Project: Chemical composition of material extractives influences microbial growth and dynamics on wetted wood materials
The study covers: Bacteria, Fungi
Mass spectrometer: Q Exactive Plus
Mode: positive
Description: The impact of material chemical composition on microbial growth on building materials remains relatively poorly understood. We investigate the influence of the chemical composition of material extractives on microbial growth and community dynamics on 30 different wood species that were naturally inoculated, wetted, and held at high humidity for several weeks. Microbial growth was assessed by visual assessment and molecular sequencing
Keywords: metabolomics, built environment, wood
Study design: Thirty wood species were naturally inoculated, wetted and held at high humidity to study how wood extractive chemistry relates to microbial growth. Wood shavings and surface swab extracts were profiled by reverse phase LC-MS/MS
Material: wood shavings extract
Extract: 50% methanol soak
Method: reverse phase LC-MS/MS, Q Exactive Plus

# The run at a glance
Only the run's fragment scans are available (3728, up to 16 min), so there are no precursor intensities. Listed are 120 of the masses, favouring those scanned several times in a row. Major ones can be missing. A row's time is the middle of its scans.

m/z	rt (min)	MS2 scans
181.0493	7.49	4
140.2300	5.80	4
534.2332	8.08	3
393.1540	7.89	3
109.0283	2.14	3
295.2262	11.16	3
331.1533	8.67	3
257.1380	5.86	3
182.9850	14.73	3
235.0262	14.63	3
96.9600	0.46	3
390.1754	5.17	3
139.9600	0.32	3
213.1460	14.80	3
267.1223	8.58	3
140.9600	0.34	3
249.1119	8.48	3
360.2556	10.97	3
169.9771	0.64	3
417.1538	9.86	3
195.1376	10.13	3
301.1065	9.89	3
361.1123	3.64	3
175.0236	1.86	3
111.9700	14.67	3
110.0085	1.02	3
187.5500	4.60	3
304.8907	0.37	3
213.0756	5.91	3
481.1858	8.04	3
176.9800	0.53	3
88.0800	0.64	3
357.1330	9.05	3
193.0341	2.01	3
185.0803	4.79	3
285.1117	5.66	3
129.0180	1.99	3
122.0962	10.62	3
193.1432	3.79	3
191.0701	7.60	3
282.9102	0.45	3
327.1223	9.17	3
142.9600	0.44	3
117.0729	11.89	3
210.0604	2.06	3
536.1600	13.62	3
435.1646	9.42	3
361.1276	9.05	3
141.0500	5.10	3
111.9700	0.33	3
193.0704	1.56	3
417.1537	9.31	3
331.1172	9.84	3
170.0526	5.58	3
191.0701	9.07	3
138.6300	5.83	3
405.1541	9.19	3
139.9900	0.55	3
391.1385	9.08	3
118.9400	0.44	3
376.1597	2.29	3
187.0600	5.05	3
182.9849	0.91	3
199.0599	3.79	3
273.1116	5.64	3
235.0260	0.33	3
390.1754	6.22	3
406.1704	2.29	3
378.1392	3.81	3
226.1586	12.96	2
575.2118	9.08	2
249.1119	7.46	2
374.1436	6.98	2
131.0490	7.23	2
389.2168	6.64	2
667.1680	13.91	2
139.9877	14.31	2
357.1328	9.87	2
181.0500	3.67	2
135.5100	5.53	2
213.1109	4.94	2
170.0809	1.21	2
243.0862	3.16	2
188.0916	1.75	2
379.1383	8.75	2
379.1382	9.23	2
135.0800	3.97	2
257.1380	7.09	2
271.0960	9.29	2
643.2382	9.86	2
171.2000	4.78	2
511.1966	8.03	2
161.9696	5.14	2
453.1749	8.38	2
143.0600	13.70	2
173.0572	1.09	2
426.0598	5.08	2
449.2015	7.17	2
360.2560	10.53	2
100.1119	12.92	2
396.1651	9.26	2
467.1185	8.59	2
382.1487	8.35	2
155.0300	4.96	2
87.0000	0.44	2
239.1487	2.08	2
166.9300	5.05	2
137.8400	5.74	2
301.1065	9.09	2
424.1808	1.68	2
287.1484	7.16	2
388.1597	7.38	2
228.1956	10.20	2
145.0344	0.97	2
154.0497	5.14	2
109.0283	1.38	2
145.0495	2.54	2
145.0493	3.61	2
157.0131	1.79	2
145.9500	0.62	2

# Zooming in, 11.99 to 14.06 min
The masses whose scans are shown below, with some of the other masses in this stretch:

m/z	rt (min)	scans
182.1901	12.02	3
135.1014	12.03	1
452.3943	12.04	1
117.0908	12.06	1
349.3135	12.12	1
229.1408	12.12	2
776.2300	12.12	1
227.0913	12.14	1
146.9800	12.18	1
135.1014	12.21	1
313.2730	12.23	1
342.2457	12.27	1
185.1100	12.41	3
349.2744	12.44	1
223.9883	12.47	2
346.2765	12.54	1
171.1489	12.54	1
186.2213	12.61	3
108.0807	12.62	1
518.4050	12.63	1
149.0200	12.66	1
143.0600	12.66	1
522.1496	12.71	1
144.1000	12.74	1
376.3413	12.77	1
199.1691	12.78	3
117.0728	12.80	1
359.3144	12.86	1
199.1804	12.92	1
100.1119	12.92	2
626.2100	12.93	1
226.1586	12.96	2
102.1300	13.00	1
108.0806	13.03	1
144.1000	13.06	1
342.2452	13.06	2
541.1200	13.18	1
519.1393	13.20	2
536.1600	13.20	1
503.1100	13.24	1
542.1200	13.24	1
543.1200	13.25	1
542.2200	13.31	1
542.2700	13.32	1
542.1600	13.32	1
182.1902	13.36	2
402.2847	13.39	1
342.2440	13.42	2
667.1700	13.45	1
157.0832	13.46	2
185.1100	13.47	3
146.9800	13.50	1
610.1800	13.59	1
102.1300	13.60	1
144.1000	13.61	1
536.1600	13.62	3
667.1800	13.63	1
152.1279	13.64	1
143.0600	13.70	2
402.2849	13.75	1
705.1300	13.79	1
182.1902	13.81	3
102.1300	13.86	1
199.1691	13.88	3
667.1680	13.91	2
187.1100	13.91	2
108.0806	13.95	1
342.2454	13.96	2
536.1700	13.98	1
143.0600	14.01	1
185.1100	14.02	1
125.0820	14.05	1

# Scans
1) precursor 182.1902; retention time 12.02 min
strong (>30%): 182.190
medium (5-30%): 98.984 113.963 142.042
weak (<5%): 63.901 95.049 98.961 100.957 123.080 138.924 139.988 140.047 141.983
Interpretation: Tentative composition C12H24N+.

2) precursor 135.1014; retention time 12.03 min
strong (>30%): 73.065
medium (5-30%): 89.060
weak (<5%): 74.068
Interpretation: [M+H]+ of C6H14O3, probably 2-(2-Ethoxyethoxy)ethanol, CCOCCOCCO.
Peak assignments:
89.060 C4H9O2+ loss of C2H6O
73.065 C4H9O+ (*CCOCC)
Possible structures for C6H14O3 [M+H]+ (probability):
2-(2-Ethoxyethoxy)ethanol, CCOCCOCCO (0.80)
not listed (0.20)

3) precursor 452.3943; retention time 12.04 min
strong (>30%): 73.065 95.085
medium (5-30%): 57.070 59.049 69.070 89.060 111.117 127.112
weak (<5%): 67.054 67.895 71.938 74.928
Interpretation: [M+NH4]+ of C24H50O6; a weak lead is CCCCCCCCCCCCCCOCCOCCOCCOCCOCCO or something close to it. Class: Organooxygen compounds. This scan alone may not settle the call.
Peak assignments:
127.112 C8H15O+
111.117 C8H15+
95.085 C7H11+
73.065 C4H9O+
69.070 C5H9+
59.049 C3H7O+
57.070 C4H9+

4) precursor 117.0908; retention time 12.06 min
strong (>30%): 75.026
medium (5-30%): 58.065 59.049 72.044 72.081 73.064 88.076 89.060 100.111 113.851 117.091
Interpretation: Tentative composition C6H13O2+. This scan alone may not settle the call.

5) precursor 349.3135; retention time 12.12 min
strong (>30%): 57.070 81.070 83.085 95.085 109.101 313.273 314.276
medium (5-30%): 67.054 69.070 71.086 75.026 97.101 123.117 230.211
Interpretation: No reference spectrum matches. No formula scored well. Small ions: 123.117 C9H15+, 109.101 C8H13+, 97.101 C7H13+, 95.085 C7H11+, 83.085 C6H11+, 81.070 C6H9+, 71.086 C5H11+, 69.070 C5H9+, 67.054 C5H7+, 57.070 C4H9+.

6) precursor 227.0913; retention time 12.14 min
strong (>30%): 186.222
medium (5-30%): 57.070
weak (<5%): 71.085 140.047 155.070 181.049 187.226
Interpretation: The ion is C11H15O5+. This scan alone may not settle the call. Some main peaks are unassigned, so the spectrum may be mixed.

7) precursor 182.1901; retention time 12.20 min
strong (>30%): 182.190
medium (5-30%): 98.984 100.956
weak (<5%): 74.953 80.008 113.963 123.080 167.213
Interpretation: Tentative composition C12H24N+.

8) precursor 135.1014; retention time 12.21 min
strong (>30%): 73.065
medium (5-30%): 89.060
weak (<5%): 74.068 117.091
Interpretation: [M+H]+ of C6H14O3, probably 2-(2-Ethoxyethoxy)ethanol, CCOCCOCCO.
Peak assignments:
89.060 C4H9O2+ loss of C2H6O
73.065 C4H9O+ (*CCOCC)
Possible structures for C6H14O3 [M+H]+ (probability):
2-(2-Ethoxyethoxy)ethanol, CCOCCOCCO (0.80)
not listed (0.20)

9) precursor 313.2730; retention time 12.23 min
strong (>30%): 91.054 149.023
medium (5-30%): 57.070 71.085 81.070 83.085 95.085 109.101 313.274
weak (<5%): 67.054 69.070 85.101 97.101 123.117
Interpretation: A weak lead: MG 16:0, C19H38O4, [M+H-H2O]+.
Peak assignments:
313.274 C19H37O3+ (precursor)
123.117 C9H15+
109.101 C8H13+
97.101 C7H13+
95.085 C7H11+
91.054 C7H7+
83.085 C6H11+
81.070 C6H9+
71.085 C5H11+
67.054 C5H7+
57.070 C4H9+

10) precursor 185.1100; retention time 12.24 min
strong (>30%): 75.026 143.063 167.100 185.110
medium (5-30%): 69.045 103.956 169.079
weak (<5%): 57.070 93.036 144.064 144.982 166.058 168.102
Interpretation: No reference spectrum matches. No formula scored well. Precursor loses H2O to 167.100, C3H6 to 143.063. Small ions: 69.045 C3H5N2+.

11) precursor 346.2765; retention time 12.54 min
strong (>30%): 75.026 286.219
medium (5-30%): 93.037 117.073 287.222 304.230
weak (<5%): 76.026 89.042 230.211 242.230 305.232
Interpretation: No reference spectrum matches. Ranked ion formulas (unconfirmed): C19H40NO2S+ 0.65. The first would be C19H39NO2S as [M+H]+. If C19H40NO2S+: fragments: 304.230 C16H34NO2S+, 286.219 C16H32NOS+, 117.073 C6H13S+, 93.037 C3H9OS+, 75.026 C3H7S+. Precursor loses C3H6 to 304.230.

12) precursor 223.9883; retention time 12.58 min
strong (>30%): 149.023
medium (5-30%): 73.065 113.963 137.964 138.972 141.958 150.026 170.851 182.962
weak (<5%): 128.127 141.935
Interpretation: Likely inorganic or metal-containing ion.

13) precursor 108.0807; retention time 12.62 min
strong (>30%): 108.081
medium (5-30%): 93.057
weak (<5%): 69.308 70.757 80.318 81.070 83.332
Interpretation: Likely formula C7H9N ([M+H]+, ion C7H10N+). This scan alone may not settle the call.
Peak assignments:
108.081 C7H10N+ (precursor)
93.057 C6H7N+•
81.070 C6H9+ loss of HCN
Possible structures for C7H9N [M+H]+ (probability):
N-Methylaniline, CNc1ccccc1 (0.23)
4-Methylaniline, Cc1ccc(N)cc1 (0.09)
2,4-Lutidine, Cc1ccnc(C)c1 (0.08)
not listed (0.60)

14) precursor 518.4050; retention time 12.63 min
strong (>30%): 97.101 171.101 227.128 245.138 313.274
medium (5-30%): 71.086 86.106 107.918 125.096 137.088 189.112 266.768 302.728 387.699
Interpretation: Tentative composition C28H56NO7+.
Peak assignments:
313.274 C19H37O3+
245.138 C12H21O5+
227.128 C12H19O4+
189.112 C9H17O4+
171.101 C9H15O3+
125.096 C8H13O+
97.101 C7H13+
71.086 C5H11+

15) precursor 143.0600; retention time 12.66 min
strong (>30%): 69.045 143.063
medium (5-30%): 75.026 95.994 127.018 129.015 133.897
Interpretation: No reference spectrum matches. Ranked ion formulas (unconfirmed): C9H7N2+ 0.31.

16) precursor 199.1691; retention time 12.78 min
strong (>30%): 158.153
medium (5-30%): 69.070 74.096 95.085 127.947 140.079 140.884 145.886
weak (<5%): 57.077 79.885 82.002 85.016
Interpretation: Likely formula C12H22O2 ([M+H]+, ion C12H23O2+). Some main peaks are unassigned, so the spectrum may be mixed.

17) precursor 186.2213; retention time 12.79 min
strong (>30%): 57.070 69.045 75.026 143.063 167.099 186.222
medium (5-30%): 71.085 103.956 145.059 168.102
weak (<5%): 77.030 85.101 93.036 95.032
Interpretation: Tentative composition C12H28N+. The call may need more than this one scan. Some main peaks are unassigned, so the spectrum may be mixed.

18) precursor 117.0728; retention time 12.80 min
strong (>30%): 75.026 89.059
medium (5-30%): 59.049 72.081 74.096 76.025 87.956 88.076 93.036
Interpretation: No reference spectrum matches. No formula scored well. Precursor loses C3H6 to 75.026.

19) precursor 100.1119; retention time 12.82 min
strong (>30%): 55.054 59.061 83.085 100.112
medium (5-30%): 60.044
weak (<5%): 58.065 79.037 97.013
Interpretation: The ion is C6H14N+. Class: Organonitrogen compounds.
Peak assignments:
100.112 C6H14N+ (precursor)
83.085 C6H11+ loss of NH3
55.054 C4H7+ loss of C2H7N

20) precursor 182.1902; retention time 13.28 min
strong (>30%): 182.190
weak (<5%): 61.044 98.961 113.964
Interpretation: Tentative composition C12H24N+.

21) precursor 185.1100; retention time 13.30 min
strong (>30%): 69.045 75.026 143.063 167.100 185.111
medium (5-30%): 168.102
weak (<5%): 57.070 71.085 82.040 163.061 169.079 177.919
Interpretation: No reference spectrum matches. No formula scored well. Precursor loses H2O to 167.100, C3H6 to 143.063. Small ions: 69.045 C3H5N2+.

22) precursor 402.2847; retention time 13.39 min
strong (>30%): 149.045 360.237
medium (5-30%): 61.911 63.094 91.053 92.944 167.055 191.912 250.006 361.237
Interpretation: Likely siloxane background ion.

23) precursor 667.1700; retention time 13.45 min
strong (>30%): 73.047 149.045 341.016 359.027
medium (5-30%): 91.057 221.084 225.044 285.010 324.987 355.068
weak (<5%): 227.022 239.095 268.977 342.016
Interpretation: Likely siloxane background ion.

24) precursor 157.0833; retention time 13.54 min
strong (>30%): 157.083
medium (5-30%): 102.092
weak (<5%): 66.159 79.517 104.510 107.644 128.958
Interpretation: Tentative composition C6H14NaO3+. This ion alone may not settle the call.

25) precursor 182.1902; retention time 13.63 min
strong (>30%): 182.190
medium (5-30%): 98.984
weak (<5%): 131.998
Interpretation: Tentative composition C12H24N+. This scan alone may not settle the call.

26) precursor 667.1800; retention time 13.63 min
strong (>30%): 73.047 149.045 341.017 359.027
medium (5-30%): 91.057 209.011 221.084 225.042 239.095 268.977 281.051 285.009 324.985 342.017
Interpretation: Likely siloxane background ion.

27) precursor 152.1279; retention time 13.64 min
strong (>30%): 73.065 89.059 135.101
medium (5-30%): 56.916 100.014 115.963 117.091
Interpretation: [M+NH4]+ of C6H14O3, probably 2-(2-Ethoxyethoxy)ethanol, CCOCCOCCO. Class: Organooxygen compounds.
Peak assignments:
135.101 C6H15O3+ loss of NH3
117.091 C6H13O2+ loss of H2O + NH3
89.059 C4H9O2+
73.065 C4H9O+ (*CCOCC)
Possible structures for C6H14O3 [M+NH4]+ (probability):
2-(2-Ethoxyethoxy)ethanol, CCOCCOCCO (0.80)
not listed (0.20)

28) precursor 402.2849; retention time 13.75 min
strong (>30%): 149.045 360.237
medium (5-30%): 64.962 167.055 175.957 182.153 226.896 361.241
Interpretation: Likely siloxane background ion.

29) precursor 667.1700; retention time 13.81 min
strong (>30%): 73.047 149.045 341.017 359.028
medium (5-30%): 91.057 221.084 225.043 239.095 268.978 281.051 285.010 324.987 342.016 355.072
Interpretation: Likely siloxane background ion.

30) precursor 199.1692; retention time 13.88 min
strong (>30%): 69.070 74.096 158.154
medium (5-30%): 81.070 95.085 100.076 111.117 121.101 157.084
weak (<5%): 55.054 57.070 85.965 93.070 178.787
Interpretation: Likely formula C12H22O2 ([M+H]+, ion C12H23O2+). Some main peaks are unassigned, so the spectrum may be mixed.

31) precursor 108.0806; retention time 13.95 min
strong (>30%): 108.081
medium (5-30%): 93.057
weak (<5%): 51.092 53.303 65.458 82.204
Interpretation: Likely formula C7H9N ([M+H]+, ion C7H10N+). This scan alone may not settle the call.
Peak assignments:
108.081 C7H10N+ (precursor)
93.057 C6H7N+•
Possible structures for C7H9N [M+H]+ (probability):
N-Methylaniline, CNc1ccccc1 (0.14)
2,4-Lutidine, Cc1ccnc(C)c1 (0.07)
o-Toluidine, Cc1ccccc1N (0.06)
4-Methylaniline, Cc1ccc(N)cc1 (0.06)
not listed (0.67)

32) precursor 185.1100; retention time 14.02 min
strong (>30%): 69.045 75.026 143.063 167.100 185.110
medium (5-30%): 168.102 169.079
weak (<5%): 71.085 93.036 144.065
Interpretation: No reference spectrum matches. No formula scored well. Precursor loses H2O to 167.100, C3H6 to 143.063. Small ions: 69.045 C3H5N2+.

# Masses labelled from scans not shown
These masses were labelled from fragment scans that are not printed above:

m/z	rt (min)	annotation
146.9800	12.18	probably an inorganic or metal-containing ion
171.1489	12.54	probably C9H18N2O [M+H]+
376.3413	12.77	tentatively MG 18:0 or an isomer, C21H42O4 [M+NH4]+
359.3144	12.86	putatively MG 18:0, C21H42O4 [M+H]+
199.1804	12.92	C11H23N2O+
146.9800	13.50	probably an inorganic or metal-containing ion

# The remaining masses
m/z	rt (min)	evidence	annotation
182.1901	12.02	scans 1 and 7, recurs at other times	tentatively C12H24N+ (perhaps background, or a peak's tail)
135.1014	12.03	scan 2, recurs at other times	likely 2-(2-Ethoxyethoxy)ethanol, C6H14O3 [M+H]+, usually a lab contaminant (perhaps background, or a peak's tail)
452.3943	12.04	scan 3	tentatively CCCCCCCCCCCCCCOCCOCCOCCOCCOCCO or an isomer, C24H50O6 [M+NH4]+, usually a lab contaminant
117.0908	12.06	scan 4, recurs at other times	tentatively C6H13O2+ (perhaps background, or a peak's tail)
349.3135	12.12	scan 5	unassigned
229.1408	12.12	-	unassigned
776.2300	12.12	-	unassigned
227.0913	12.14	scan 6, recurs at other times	probably C11H15O5+ (the spectrum may be mixed) (perhaps background, or a peak's tail)
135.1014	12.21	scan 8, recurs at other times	likely 2-(2-Ethoxyethoxy)ethanol, C6H14O3 [M+H]+, usually a lab contaminant (perhaps background, or a peak's tail)
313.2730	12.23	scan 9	tentatively MG 16:0, C19H38O4 [M+H-H2O]+
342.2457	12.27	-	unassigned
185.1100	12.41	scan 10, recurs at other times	unassigned (perhaps background, or a peak's tail)
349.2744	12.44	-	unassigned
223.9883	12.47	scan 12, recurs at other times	probably an inorganic or metal-containing ion (perhaps background, or a peak's tail)
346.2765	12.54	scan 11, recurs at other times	unassigned (perhaps background, or a peak's tail)
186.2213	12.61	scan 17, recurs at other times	tentatively C12H28N+ (the spectrum may be mixed) (perhaps background, or a peak's tail)
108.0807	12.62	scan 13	probably C7H9N [M+H]+
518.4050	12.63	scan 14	tentatively C28H56NO7+
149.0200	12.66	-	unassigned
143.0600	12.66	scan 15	unassigned
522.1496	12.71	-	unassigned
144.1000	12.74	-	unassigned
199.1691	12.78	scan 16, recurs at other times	probably C12H22O2 [M+H]+ (the spectrum may be mixed) (perhaps background, or a peak's tail)
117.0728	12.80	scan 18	unassigned
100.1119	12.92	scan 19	C6H14N+
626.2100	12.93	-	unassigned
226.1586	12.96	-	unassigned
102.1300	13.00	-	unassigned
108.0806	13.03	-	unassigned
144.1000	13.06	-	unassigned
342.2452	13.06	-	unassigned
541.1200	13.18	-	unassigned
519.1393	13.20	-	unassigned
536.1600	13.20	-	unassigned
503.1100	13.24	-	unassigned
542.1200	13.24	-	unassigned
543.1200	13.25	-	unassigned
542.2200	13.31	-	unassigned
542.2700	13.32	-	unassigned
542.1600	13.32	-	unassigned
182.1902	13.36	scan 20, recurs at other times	tentatively C12H24N+ (perhaps background, or a peak's tail)
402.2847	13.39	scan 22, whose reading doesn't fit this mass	unassigned
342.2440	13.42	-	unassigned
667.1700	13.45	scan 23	probably a siloxane background ion
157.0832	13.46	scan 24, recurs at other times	tentatively C6H14NaO3+ (perhaps background, or a peak's tail)
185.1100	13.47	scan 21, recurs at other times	unassigned (perhaps background, or a peak's tail)
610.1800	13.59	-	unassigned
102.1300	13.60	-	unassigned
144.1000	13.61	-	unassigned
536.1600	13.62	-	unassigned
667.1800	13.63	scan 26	probably a siloxane background ion
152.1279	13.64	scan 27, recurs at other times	likely 2-(2-Ethoxyethoxy)ethanol, C6H14O3 [M+NH4]+, usually a lab contaminant (perhaps background, or a peak's tail)
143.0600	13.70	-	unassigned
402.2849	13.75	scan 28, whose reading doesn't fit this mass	unassigned
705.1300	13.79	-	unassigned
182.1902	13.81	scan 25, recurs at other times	tentatively C12H24N+ (perhaps background, or a peak's tail)
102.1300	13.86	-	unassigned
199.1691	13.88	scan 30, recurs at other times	probably C12H22O2 [M+H]+ (the spectrum may be mixed) (perhaps background, or a peak's tail)
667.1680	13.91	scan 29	probably a siloxane background ion
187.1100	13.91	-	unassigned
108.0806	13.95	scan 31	probably C7H9N [M+H]+
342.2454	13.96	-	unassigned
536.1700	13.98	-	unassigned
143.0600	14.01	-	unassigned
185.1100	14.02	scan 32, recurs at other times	unassigned (perhaps background, or a peak's tail)
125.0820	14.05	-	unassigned